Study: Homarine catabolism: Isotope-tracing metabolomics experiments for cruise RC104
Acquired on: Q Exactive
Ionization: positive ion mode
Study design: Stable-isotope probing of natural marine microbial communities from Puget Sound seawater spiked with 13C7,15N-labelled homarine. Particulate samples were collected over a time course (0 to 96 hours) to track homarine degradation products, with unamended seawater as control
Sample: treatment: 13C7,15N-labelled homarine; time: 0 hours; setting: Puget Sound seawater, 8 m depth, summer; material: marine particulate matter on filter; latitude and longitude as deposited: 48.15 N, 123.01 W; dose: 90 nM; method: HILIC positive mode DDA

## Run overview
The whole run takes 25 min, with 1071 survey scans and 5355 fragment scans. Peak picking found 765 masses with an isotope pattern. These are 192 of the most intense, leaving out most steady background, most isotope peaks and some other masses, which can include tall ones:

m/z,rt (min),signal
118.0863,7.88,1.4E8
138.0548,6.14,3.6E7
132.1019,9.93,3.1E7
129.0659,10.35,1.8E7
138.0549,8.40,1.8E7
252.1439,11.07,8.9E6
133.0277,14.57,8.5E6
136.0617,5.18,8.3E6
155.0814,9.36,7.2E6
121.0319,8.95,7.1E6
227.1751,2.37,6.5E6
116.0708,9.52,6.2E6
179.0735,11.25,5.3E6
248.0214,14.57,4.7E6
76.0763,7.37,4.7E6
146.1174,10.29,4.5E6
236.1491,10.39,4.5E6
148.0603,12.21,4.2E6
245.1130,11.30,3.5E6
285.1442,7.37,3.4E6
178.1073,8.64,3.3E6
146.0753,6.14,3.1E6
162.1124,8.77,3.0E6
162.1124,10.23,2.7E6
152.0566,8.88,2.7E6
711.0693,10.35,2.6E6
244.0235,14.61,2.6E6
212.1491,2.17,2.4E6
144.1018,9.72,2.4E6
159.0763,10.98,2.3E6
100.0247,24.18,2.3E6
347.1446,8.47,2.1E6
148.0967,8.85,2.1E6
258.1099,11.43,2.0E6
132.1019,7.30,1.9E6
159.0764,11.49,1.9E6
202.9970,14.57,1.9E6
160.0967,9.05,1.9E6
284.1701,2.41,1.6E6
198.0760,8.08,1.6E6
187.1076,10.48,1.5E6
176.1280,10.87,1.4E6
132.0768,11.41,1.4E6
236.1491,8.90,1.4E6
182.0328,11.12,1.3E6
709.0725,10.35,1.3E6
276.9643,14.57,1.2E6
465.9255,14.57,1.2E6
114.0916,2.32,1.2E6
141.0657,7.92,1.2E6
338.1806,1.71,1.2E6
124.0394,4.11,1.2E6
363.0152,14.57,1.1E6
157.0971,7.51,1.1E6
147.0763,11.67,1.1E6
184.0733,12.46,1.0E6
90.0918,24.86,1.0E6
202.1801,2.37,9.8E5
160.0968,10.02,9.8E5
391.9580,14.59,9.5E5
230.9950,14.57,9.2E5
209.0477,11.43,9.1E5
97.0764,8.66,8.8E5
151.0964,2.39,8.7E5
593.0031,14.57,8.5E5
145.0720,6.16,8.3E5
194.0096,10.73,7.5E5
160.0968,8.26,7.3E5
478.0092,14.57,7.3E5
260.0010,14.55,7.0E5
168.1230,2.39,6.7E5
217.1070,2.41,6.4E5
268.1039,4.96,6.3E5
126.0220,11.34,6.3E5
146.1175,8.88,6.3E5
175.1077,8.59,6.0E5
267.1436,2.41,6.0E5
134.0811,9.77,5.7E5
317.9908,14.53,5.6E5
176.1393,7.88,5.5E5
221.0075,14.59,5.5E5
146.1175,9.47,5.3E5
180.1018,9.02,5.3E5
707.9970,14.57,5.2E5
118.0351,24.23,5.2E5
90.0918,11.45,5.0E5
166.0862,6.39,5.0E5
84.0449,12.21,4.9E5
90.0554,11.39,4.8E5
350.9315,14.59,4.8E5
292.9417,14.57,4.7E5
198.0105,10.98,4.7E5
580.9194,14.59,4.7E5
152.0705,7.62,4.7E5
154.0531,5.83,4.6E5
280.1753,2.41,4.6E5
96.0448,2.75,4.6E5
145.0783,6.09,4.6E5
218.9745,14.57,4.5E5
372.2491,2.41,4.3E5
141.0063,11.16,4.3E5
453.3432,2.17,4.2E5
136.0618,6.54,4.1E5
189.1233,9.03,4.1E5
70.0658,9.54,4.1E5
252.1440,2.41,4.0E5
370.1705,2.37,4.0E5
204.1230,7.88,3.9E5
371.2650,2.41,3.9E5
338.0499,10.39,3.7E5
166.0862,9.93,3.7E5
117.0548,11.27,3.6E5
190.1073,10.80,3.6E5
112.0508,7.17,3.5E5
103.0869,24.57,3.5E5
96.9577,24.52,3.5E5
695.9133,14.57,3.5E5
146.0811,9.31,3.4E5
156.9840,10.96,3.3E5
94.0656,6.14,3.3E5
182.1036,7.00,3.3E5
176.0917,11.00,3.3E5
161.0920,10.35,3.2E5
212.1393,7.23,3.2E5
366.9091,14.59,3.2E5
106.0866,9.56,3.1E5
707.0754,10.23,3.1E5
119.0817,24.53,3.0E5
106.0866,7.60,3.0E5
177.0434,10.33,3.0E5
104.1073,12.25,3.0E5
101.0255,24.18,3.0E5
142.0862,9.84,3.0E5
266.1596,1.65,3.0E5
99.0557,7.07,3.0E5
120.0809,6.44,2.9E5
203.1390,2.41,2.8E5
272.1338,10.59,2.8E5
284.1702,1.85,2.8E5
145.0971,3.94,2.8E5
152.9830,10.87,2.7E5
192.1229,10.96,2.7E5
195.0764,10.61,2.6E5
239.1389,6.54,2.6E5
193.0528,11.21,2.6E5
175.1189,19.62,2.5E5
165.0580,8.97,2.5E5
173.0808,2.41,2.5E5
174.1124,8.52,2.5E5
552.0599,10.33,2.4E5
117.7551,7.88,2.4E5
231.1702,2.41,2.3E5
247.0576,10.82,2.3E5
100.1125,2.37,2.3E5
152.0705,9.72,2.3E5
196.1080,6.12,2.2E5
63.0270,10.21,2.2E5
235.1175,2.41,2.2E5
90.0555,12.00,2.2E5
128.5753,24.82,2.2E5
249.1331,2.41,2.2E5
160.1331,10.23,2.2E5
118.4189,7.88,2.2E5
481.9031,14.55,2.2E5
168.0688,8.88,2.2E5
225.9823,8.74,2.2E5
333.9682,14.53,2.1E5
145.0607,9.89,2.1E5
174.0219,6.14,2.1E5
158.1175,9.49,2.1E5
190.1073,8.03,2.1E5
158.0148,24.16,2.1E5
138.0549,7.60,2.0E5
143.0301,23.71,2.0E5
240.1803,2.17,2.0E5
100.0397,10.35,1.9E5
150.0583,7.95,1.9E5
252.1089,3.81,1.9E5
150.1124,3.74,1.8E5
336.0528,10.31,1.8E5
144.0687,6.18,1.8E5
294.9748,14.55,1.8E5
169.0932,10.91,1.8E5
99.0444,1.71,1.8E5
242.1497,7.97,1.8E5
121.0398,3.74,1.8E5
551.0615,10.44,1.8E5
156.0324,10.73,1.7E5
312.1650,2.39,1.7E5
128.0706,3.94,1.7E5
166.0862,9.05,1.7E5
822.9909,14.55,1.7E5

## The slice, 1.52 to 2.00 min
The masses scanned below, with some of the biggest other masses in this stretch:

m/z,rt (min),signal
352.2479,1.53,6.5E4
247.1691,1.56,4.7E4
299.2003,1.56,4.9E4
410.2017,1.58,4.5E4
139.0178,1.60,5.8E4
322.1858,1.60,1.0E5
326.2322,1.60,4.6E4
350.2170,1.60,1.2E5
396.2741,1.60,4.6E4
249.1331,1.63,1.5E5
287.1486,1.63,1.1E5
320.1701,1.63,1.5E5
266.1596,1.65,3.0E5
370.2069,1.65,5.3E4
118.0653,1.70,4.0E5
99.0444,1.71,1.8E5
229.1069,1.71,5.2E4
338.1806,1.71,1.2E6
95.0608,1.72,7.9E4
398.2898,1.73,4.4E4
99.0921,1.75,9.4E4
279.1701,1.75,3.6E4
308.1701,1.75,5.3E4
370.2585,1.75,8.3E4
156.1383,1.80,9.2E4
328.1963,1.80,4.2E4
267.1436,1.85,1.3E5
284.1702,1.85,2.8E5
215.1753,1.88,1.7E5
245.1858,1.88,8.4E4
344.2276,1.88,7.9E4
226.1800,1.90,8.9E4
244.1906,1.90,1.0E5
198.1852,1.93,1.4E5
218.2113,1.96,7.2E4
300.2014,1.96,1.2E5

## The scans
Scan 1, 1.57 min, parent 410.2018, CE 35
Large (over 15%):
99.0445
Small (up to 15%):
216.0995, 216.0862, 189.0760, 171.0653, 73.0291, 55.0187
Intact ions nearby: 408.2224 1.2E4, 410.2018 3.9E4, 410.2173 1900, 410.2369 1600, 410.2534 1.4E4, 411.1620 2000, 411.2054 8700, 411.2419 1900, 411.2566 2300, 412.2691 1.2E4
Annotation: Ion C17H32NO10+, likely [M+NH4]+ of C17H28O10; structure open. (p = 0.96).
Chance of each structure for C17H28O10 [M+NH4]+:
0.18 C=CC(=O)OCCOCCOCCOCCOCCOC(=O)CCC(=O)O
0.82 other

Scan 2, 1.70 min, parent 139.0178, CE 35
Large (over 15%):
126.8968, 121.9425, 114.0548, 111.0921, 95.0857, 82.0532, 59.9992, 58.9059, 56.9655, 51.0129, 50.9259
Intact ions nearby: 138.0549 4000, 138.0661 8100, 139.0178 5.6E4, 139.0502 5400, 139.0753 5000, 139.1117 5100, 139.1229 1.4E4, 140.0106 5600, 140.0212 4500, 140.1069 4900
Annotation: No confident formula. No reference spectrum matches.

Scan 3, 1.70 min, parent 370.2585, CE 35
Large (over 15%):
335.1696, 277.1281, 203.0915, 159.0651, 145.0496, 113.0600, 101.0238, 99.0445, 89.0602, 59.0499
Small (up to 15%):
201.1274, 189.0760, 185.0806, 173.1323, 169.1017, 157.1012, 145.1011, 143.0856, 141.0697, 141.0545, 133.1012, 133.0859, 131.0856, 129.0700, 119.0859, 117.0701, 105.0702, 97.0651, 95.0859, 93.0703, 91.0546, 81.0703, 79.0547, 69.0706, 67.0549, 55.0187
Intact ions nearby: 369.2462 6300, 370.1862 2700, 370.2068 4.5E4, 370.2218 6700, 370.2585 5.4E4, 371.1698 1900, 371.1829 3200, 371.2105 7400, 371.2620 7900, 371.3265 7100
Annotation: Ion C20H36NO5+, likely [M+NH4]+ of C20H32O5; structure open. (p = 0.92) The spectrum may be mixed.
Chance of each structure for C20H32O5 [M+NH4]+:
0.24 Prostaglandin E2, CCCCCC(O)C=CC1C(O)CC(=O)C1CC=CCCCC(=O)O
0.18 PGI2, CCCCCC(O)C=CC1C(O)CC2OC(=CCCCC(=O)O)CC21
0.07 Prostaglandin H2, CCCCCC(O)C=CC1C2CC(OO2)C1CC=CCCCC(=O)O
0.51 other

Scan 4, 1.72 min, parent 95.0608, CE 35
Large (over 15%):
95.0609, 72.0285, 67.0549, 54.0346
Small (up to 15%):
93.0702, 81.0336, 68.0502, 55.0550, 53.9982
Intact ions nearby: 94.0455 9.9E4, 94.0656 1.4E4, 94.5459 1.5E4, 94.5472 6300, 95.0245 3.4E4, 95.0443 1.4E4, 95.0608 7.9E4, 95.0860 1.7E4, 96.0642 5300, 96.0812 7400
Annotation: Precursor loses HCN to 68.0502. Low-mass fragments fit 68.0502 C4H6N+, 67.0549 C5H7+. No confident formula. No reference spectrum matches.

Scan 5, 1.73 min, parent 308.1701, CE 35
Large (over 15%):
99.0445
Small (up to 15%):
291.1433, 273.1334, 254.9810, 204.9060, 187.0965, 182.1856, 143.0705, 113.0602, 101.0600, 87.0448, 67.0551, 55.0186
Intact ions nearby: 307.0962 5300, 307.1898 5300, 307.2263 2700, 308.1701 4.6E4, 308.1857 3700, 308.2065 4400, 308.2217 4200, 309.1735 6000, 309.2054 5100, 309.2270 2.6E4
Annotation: Ion C13H26NO7+, likely [M+NH4]+ of C13H22O7; structure open. (p = 0.99) Likely class: Carboxylic acids and derivatives.

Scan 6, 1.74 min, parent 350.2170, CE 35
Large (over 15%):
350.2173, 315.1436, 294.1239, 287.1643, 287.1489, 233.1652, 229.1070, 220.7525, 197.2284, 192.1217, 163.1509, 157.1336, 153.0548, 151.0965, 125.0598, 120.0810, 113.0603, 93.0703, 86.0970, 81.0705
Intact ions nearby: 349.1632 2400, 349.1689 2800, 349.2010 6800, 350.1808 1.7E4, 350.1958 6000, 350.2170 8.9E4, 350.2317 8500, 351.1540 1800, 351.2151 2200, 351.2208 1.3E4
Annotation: Low-mass fragments fit 157.1336 C8H17N2O+, 125.0598 C7H9O2+, 120.0810 C8H10N+, 86.0970 C5H12N+, 81.0705 C6H9+. No confident formula. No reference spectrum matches.

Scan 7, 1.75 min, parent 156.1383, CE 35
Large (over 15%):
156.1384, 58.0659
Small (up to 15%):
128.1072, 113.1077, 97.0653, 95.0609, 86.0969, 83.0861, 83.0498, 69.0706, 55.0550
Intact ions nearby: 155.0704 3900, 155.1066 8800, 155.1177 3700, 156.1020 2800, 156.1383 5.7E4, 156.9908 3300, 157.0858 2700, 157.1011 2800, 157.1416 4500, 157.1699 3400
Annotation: [M+H]+ of C9H17NO, probably Triacetonamine, CC1(C)CC(=O)CC(C)(C)N1. (p = 0.85). Likely class: Piperidines.
Chance of each structure for C9H17NO [M+H]+:
0.85 Triacetonamine, CC1(C)CC(=O)CC(C)(C)N1
0.15 other

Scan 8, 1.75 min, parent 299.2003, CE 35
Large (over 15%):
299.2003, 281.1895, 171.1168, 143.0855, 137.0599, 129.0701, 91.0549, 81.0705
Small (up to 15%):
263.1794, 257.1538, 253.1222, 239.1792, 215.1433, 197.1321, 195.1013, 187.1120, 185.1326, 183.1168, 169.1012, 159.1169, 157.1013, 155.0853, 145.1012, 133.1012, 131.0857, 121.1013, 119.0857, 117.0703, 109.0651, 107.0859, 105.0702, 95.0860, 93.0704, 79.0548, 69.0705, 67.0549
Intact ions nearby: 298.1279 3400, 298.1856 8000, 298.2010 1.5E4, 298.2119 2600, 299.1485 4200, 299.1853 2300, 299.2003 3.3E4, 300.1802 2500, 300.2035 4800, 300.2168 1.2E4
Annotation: Precursor loses 2 H2O to 263.1794, C3H6 to 257.1538, C2H4O2 to 239.1792. The ion is C20H27O2+. (p = 1.00)

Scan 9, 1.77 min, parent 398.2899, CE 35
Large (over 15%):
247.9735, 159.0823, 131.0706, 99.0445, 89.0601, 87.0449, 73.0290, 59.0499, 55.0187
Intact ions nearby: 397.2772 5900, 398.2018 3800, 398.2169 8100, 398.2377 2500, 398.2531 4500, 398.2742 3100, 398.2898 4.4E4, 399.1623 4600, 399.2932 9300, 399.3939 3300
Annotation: Ion C22H40NO5+, likely [M+NH4]+ of C22H36O5; structure open. (p = 0.78)

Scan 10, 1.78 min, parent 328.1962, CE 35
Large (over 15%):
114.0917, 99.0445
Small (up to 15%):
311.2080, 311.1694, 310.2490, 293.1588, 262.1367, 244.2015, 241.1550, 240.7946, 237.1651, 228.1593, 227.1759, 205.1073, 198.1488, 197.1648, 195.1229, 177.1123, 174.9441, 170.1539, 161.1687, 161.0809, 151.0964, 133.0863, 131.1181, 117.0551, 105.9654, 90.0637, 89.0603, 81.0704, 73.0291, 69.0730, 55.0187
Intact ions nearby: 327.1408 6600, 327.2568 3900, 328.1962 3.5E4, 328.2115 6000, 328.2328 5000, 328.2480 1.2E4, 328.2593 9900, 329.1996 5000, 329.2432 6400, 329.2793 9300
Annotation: The ion is C13H30NO8+. (p = 0.99) Likely class: Carboxylic acids and derivatives.

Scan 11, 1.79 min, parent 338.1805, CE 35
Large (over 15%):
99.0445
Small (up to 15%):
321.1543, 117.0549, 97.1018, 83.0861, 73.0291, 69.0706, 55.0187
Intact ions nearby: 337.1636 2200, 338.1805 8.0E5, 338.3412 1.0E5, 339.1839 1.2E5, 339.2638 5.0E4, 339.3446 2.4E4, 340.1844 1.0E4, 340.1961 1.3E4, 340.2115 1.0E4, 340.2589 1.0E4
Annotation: Tentatively C=CC(=O)OCCOCCOCCOCCOCCC(=O)O (C14H24O8, [M+NH4]+). (p = 0.67). Likely class: Carboxylic acids and derivatives.
Chance of each structure for C14H24O8 [M+NH4]+:
0.67 C=CC(=O)OCCOCCOCCOCCOCCC(=O)O
0.03 C=C1C(=O)OCCOCCOCCOCCOCCOC1O (in silico)
0.30 other

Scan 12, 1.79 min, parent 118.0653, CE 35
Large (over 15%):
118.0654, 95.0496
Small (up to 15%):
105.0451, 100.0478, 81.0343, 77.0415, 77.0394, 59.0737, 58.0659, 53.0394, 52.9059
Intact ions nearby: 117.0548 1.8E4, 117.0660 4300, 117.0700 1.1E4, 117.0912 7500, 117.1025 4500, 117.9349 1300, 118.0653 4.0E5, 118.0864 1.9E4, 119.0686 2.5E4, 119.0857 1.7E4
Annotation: Ion formula probably C8H8N+.

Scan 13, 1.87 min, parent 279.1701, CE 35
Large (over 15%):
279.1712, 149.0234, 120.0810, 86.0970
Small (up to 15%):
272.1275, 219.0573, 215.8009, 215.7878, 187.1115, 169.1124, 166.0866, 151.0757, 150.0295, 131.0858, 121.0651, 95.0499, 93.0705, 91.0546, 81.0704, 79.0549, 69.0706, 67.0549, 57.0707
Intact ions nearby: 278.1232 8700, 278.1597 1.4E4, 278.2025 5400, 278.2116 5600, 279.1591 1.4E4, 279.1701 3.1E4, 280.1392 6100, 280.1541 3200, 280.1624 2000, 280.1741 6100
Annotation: Ion C15H23N2O3+, likely [M+H]+ of C15H22N2O3; structure open. (p = 0.92). Likely class: Carboxylic acids and derivatives.
Chance of each structure for C15H22N2O3 [M+H]+:
0.12 H-Leu-Phe-OH, CC(C)CC(N)C(=O)NC(Cc1ccccc1)C(=O)O
0.06 H-Phe-Leu-OH, CC(C)CC(NC(=O)C(N)Cc1ccccc1)C(=O)O
0.05 H-Ile-Phe, CCC(C)C(N)C(=O)NC(Cc1ccccc1)C(=O)O
0.03 Phenylalanylisoleucine, CCC(C)C(NC(=O)C(N)Cc1ccccc1)C(=O)O
0.74 other

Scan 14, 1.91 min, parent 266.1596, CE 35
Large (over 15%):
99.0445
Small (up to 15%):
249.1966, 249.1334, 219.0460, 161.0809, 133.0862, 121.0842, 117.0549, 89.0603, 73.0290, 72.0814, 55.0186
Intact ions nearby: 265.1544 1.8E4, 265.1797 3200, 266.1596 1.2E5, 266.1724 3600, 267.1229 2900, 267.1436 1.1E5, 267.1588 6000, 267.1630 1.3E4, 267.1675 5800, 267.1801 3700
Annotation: The ion is C11H24NO6+. (p = 0.99)

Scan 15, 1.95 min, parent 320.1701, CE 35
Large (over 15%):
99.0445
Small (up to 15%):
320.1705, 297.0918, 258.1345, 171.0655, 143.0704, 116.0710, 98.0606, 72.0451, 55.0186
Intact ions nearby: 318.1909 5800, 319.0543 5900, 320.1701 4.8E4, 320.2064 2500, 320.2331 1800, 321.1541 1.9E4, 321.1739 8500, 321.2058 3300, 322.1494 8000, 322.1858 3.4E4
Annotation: The ion is C14H26NO7+. (p = 0.99)

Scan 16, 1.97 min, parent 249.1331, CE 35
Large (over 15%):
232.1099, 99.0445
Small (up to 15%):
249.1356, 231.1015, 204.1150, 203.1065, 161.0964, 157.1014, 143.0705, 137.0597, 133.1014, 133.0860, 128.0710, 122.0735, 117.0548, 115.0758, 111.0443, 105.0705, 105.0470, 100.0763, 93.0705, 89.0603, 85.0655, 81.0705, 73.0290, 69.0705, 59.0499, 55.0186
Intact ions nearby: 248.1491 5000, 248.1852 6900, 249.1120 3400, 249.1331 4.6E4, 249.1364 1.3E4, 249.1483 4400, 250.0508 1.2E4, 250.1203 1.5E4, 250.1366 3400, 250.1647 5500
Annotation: Appears at about the same time as scan 14, which has this ion among its fragments, so it may be a piece formed before the scan. Going by this scan only: Ion C11H21O6+, likely [M+H]+ of C11H20O6; structure open. (p = 0.95).
Chance of each structure for C11H20O6 [M+H]+:
0.49 2-[2-[2-(2-hydroxyethoxy)ethoxy]ethoxy]ethyl prop-2-enoate, C=CC(=O)OCCOCCOCCOCCO
0.07 C=CC(=O)OCCOC(C)C(CO)(CO)CO
0.44 other

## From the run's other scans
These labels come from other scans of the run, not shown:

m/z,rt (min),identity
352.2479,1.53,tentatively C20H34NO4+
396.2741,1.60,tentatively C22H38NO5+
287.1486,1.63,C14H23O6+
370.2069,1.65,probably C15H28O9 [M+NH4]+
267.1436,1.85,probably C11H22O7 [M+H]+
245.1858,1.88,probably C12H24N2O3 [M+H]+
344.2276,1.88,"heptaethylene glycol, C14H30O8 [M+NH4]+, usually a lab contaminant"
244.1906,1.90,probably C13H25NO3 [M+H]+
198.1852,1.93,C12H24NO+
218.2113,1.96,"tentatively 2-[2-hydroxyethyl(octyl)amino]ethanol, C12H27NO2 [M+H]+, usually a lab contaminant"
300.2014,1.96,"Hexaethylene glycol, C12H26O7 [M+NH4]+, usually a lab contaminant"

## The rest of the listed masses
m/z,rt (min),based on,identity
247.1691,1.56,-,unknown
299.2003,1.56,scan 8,C20H27O2+
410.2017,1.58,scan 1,probably C17H28O10 [M+NH4]+
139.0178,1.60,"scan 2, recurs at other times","unknown (perhaps background, or a peak's tail)"
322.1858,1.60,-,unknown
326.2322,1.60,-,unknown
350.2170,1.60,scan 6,unknown
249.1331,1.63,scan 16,probably C11H20O6 [M+H]+
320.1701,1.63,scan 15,C14H26NO7+
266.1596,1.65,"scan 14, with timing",probably [M+NH4]+ of the molecule that gives 249.1331 (C11H20O6)
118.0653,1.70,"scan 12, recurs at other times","tentatively C8H8N+ (perhaps background, or a peak's tail)"
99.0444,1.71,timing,"probably an in-source fragment of the molecule that gives 338.1806 (tentatively C=CC(=O)OCCOCCOCCOCCOCCC(=O)O), usually a lab contaminant"
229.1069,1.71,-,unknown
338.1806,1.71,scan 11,"tentatively C=CC(=O)OCCOCCOCCOCCOCCC(=O)O, C14H24O8 [M+NH4]+, usually a lab contaminant"
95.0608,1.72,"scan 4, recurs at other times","unknown (perhaps background, or a peak's tail)"
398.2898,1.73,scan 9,probably C22H36O5 [M+NH4]+
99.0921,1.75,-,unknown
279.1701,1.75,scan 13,probably C15H22N2O3 [M+H]+
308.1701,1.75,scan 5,probably C13H22O7 [M+NH4]+
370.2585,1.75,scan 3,probably C20H32O5 [M+NH4]+ (the spectrum may be mixed)
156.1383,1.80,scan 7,"likely Triacetonamine, C9H17NO [M+H]+, usually a lab contaminant"
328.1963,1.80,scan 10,"C13H30NO8+, in a PEG-type series, so probably a contaminant"
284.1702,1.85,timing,probably [M+NH4]+ of the molecule that gives 267.1436 (C11H22O7)
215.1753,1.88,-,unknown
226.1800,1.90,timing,probably [M+H-H2O]+ of the molecule that gives 244.1906 (C13H25NO3)

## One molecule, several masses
- At 1.63 min, 2 masses probably come from one molecule, C11H20O6: 249.1331 [M+H]+ and 266.1596 [M+NH4]+.
- At 1.71 min, 2 masses probably come from one molecule, tentatively C=CC(=O)OCCOCCOCCOCCOCCC(=O)O (C14H24O8), usually a lab contaminant: 338.1806 [M+NH4]+ and 99.0444 fragment.
- At 1.85 min, 2 masses probably come from one molecule, C11H22O7: 267.1436 [M+H]+ and 284.1702 [M+NH4]+.
- At 1.90 min, 2 masses probably come from one molecule, C13H25NO3: 244.1906 [M+H]+ and 226.1800 [M+H-H2O]+.